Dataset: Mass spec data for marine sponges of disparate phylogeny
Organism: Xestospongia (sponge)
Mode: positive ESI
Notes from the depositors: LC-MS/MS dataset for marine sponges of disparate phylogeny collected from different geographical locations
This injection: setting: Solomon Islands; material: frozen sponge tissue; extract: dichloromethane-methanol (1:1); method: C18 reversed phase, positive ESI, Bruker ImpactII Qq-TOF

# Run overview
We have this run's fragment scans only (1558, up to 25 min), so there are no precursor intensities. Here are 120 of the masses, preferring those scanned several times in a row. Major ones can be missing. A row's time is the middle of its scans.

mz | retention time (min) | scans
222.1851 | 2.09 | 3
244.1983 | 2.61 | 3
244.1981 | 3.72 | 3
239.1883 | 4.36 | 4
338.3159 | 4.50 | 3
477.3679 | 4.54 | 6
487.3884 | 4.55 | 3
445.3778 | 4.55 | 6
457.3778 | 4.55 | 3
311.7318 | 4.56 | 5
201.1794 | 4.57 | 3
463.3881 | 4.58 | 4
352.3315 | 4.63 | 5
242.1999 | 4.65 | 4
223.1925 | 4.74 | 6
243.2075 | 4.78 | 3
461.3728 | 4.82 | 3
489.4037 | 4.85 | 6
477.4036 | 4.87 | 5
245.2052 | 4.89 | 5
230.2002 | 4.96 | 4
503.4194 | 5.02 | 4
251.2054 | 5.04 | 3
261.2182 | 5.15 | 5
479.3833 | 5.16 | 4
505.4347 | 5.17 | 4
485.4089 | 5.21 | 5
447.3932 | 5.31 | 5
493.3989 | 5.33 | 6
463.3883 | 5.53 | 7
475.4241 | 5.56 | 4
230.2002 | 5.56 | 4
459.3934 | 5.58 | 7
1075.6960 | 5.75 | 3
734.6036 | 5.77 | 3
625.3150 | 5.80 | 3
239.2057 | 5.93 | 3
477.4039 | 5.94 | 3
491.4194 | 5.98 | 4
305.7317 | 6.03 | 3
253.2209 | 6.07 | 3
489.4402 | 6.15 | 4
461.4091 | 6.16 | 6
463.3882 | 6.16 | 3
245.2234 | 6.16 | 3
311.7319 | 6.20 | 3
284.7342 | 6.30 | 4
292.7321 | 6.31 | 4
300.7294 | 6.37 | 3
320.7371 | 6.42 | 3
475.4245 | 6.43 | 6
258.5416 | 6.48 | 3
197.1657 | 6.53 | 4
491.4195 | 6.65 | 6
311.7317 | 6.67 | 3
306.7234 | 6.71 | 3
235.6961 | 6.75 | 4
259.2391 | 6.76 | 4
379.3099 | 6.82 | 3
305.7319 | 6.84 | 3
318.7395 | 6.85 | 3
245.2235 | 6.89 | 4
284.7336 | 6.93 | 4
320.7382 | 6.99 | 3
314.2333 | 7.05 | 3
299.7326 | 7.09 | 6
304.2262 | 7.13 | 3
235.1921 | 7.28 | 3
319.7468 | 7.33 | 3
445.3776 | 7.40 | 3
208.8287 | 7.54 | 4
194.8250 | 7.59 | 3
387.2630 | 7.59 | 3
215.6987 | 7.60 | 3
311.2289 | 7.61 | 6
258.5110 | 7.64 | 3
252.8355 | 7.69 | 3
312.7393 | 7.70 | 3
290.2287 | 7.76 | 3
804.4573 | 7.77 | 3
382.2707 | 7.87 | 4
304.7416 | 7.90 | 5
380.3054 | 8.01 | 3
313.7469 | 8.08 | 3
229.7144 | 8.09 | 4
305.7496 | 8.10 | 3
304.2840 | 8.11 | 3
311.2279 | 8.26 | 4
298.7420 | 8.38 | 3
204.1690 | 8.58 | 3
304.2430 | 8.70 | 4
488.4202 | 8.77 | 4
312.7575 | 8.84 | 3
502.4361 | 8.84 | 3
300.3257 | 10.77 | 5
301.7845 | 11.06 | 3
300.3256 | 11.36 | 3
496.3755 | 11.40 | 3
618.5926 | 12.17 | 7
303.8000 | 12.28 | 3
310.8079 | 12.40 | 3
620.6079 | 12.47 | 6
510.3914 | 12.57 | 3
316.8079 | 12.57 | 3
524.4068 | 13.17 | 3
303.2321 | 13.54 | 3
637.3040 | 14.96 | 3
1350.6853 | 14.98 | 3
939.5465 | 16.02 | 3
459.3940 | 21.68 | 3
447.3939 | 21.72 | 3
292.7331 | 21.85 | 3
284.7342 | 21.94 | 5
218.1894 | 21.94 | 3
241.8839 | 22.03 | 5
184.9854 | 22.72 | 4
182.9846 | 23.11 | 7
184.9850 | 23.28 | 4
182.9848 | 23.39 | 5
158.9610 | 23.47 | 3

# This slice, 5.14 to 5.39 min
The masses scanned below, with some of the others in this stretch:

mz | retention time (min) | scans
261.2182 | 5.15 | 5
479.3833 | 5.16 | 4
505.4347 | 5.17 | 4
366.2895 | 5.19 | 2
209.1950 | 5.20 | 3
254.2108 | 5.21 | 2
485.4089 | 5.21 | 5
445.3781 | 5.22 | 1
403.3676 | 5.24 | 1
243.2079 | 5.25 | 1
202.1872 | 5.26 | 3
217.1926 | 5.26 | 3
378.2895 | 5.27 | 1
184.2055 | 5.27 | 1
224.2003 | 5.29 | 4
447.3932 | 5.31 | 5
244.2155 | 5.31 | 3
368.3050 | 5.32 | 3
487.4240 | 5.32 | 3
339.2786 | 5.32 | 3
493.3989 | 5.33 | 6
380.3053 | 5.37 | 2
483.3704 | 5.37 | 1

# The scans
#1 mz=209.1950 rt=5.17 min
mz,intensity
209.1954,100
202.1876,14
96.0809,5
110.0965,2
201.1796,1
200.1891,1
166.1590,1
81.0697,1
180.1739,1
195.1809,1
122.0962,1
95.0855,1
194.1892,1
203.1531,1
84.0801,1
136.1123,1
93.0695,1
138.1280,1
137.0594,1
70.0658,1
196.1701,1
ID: Unknown.

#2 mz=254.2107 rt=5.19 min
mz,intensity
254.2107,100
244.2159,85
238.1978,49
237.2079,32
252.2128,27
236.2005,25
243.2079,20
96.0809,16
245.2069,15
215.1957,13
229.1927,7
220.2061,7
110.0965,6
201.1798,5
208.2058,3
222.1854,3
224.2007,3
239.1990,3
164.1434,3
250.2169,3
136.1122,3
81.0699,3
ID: Assigned ions: 236.2005 C15H26NO+, 110.0965 C7H12N+, 96.0809 C6H10N+. Composition C15H28NO2+; not identified further. Some main peaks are unassigned, so the spectrum may be mixed.

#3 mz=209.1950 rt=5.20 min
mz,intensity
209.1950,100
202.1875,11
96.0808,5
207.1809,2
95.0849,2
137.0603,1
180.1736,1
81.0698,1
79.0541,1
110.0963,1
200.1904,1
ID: Unknown.

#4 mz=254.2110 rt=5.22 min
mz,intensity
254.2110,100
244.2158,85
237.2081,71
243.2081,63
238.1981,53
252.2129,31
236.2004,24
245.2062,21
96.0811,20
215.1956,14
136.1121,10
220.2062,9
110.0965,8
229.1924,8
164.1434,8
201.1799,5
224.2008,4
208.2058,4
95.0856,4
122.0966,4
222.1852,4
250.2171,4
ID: Composition C15H28NO2+; not identified further.

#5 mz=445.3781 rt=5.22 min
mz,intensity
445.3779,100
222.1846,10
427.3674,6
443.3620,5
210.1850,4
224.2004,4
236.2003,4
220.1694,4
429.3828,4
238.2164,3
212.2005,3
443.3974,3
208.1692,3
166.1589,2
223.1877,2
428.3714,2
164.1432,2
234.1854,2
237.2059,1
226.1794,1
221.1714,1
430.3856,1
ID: Assigned ions: 427.3674 C28H47N2O+, 222.1846 C14H24NO+. Composition C28H49N2O2+; not identified further.

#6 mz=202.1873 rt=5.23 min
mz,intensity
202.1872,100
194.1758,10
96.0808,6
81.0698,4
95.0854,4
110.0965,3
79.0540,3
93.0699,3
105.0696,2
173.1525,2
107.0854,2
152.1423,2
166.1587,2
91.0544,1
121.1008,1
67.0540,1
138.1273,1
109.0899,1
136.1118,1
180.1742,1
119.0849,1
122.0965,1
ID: Not annotated.

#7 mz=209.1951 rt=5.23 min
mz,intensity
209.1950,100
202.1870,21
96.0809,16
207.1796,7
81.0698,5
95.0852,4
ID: Unknown.

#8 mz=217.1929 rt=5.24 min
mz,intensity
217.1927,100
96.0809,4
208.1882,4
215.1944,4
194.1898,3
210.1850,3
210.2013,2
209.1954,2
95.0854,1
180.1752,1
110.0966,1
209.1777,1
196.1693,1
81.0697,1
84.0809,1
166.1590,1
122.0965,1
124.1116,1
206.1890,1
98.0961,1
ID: Low-mass fragments fit 95.0854 C7H11+, 84.0809 C5H10N+, 81.0697 C6H9+. Often a marker: 84.0809 (lysine or pipecolate immonium); isomers are possible.

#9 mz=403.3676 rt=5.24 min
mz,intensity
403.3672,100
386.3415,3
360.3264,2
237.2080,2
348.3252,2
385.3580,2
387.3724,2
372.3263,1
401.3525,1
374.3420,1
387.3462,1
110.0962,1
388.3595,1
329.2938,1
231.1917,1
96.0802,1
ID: Assigned product ions: 386.3415 C26H44NO+, 360.3264 C24H42NO+. C26H47N2O+; most likely C26H46N2O as [M+H]+. No structure assigned.

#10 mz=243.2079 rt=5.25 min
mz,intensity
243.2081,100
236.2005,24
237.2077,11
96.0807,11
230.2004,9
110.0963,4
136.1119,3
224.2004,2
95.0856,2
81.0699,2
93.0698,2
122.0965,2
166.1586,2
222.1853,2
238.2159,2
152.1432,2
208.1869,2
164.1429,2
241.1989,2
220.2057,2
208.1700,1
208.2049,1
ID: Low-mass fragments fit 110.0963 C7H12N+, 96.0807 C6H10N+, 95.0856 C7H11+, 93.0698 C7H9+, 81.0699 C6H9+.

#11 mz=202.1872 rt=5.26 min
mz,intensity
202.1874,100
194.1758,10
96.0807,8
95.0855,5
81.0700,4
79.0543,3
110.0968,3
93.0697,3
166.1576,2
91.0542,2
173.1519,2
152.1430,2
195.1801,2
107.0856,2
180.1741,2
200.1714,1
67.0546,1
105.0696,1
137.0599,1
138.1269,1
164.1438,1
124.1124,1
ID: No confident match or formula.

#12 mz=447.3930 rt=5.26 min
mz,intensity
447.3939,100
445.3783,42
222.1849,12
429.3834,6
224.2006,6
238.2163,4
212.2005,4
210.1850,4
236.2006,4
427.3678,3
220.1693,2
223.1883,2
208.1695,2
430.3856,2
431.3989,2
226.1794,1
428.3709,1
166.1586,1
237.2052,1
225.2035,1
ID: Peaks explained: 429.3834 C28H49N2O+, 222.1849 C14H24NO+. Composition C28H51N2O2+; not identified further.

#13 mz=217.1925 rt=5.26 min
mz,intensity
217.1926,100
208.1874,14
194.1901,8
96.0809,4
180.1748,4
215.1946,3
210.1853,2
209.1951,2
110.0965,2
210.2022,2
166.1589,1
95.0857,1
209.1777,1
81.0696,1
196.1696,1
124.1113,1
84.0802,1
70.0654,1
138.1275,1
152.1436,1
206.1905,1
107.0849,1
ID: Low-mass fragments fit 95.0857 C7H11+, 84.0802 C5H10N+, 81.0696 C6H9+, 70.0654 C4H8N+.

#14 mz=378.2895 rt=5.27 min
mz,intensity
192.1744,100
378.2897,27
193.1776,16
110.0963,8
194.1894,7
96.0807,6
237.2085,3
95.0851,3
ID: Fragment formulas: 194.1894 C13H24N+, 192.1744 C13H22N+, 110.0963 C7H12N+, 96.0807 C6H10N+. Best ion formula, uncertain: C25H36N3+.

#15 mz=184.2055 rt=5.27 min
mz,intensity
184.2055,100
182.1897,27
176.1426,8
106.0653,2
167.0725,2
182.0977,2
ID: Best ion formula, uncertain: C12H26N+.

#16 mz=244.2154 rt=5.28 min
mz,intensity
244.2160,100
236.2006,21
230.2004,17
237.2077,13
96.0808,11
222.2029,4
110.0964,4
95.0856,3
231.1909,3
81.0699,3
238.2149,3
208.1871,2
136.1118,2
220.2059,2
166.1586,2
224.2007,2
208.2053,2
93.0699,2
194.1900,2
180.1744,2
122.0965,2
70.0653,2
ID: No annotation.

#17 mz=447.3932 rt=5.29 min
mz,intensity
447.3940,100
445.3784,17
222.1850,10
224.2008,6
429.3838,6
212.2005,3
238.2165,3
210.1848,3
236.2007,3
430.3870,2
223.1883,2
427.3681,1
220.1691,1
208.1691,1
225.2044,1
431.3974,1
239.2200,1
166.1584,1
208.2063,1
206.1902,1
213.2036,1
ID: Fragment formulas: 429.3838 C28H49N2O+, 238.2165 C15H28NO+, 224.2008 C14H26NO+, 222.1850 C14H24NO+, 212.2005 C13H26NO+, 210.1848 C13H24NO+. Composition C28H51N2O2+; not identified further.

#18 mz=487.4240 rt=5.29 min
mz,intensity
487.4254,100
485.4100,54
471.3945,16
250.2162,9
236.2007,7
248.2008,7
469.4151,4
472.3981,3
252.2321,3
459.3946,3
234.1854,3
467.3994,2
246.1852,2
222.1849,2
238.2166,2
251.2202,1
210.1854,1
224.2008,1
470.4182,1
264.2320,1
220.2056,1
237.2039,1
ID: Assigned product ions: 471.3945 C30H51N2O2+, 250.2162 C16H28NO+. C31H55N2O2+; most likely C31H54N2O2 as [M+H]+. No structure assigned.

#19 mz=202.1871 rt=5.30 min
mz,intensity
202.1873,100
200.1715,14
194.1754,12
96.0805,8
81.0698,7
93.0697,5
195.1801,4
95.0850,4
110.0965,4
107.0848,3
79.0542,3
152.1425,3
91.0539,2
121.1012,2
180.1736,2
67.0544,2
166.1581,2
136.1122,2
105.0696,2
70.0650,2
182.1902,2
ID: Unassigned.

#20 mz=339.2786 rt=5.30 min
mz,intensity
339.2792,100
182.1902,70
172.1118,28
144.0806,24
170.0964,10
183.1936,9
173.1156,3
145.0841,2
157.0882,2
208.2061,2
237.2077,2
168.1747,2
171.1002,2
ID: Fragments: 182.1902 C12H24N+, 172.1118 C12H14N+. C23H35N2+; most likely C23H34N2 as [M+H]+. No structure assigned.

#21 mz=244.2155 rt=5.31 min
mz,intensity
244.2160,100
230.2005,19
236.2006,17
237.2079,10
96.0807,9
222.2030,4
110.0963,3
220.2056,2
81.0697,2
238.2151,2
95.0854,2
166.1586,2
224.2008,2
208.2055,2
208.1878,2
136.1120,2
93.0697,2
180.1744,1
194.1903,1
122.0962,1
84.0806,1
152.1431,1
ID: Not annotated.

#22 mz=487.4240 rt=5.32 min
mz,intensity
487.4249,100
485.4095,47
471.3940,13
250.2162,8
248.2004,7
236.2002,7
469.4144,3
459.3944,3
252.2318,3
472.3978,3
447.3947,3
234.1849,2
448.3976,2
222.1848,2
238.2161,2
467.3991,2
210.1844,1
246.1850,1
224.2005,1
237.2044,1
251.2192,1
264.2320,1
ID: Fragment formulas: 471.3940 C30H51N2O2+, 250.2162 C16H28NO+, 248.2004 C16H26NO+. C31H55N2O2+; most likely C31H54N2O2 as [M+H]+. No structure assigned.

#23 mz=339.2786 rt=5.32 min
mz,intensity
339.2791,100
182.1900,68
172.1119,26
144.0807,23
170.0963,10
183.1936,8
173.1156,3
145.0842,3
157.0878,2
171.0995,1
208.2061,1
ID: Assigned ions: 182.1900 C12H24N+, 172.1119 C12H14N+. C23H35N2+; most likely C23H34N2 as [M+H]+. No structure assigned.

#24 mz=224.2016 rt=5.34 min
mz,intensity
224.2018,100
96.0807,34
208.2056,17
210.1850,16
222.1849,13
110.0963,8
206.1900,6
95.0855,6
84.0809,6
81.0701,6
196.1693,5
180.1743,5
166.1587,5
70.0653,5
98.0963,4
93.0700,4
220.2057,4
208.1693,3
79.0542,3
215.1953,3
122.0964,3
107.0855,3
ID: Fragments: 210.1850 C13H24NO+, 206.1900 C14H24N+, 110.0963 C7H12N+, 96.0807 C6H10N+. C14H26NO+; most likely C14H25NO as [M+H]+. No structure assigned.

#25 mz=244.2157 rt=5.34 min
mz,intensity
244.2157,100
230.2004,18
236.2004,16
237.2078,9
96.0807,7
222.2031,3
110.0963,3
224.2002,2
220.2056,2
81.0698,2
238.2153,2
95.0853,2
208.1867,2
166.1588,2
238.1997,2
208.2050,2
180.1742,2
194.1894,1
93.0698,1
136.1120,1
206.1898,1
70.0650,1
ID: Unknown.

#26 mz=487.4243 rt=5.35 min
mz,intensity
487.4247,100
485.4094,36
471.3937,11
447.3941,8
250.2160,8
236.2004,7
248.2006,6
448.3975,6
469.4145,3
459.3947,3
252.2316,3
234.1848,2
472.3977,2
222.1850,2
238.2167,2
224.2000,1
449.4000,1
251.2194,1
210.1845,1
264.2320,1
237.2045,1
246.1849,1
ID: Assigned ions: 471.3937 C30H51N2O2+, 447.3941 C28H51N2O2+, 250.2160 C16H28NO+, 236.2004 C15H26NO+. C31H55N2O2+; most likely C31H54N2O2 as [M+H]+. No structure assigned.

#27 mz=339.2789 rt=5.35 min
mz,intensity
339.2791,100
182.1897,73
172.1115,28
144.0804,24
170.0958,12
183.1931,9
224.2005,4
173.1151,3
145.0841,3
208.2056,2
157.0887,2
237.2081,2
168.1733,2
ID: Fragment formulas: 182.1897 C12H24N+, 172.1115 C12H14N+, 170.0958 C12H12N+, 144.0804 C10H10N+. C23H35N2+; most likely C23H34N2 as [M+H]+. No structure assigned.

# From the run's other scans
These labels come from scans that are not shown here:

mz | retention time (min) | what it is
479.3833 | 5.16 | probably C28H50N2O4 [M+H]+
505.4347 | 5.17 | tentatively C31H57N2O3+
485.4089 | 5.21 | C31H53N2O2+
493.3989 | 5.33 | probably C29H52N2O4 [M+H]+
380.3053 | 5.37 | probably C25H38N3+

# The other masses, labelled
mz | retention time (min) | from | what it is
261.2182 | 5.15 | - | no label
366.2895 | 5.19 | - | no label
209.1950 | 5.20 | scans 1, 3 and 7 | no label
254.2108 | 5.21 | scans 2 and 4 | probably C15H28NO2+ (the spectrum may be mixed)
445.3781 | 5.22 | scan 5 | C28H49N2O2+
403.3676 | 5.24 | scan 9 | probably C26H46N2O [M+H]+
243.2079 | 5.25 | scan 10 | no label
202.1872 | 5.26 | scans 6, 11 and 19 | no label
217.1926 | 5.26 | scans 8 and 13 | no label
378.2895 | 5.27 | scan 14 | tentatively C25H36N3+
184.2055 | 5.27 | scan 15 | tentatively C12H26N+
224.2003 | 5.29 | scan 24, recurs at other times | probably C14H25NO [M+H]+ (perhaps background, or a peak's tail)
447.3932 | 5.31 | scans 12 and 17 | probably C28H51N2O2+
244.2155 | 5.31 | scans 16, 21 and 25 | no label
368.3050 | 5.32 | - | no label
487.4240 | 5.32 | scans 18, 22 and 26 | probably C31H54N2O2 [M+H]+
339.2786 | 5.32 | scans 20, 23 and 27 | probably C23H34N2 [M+H]+
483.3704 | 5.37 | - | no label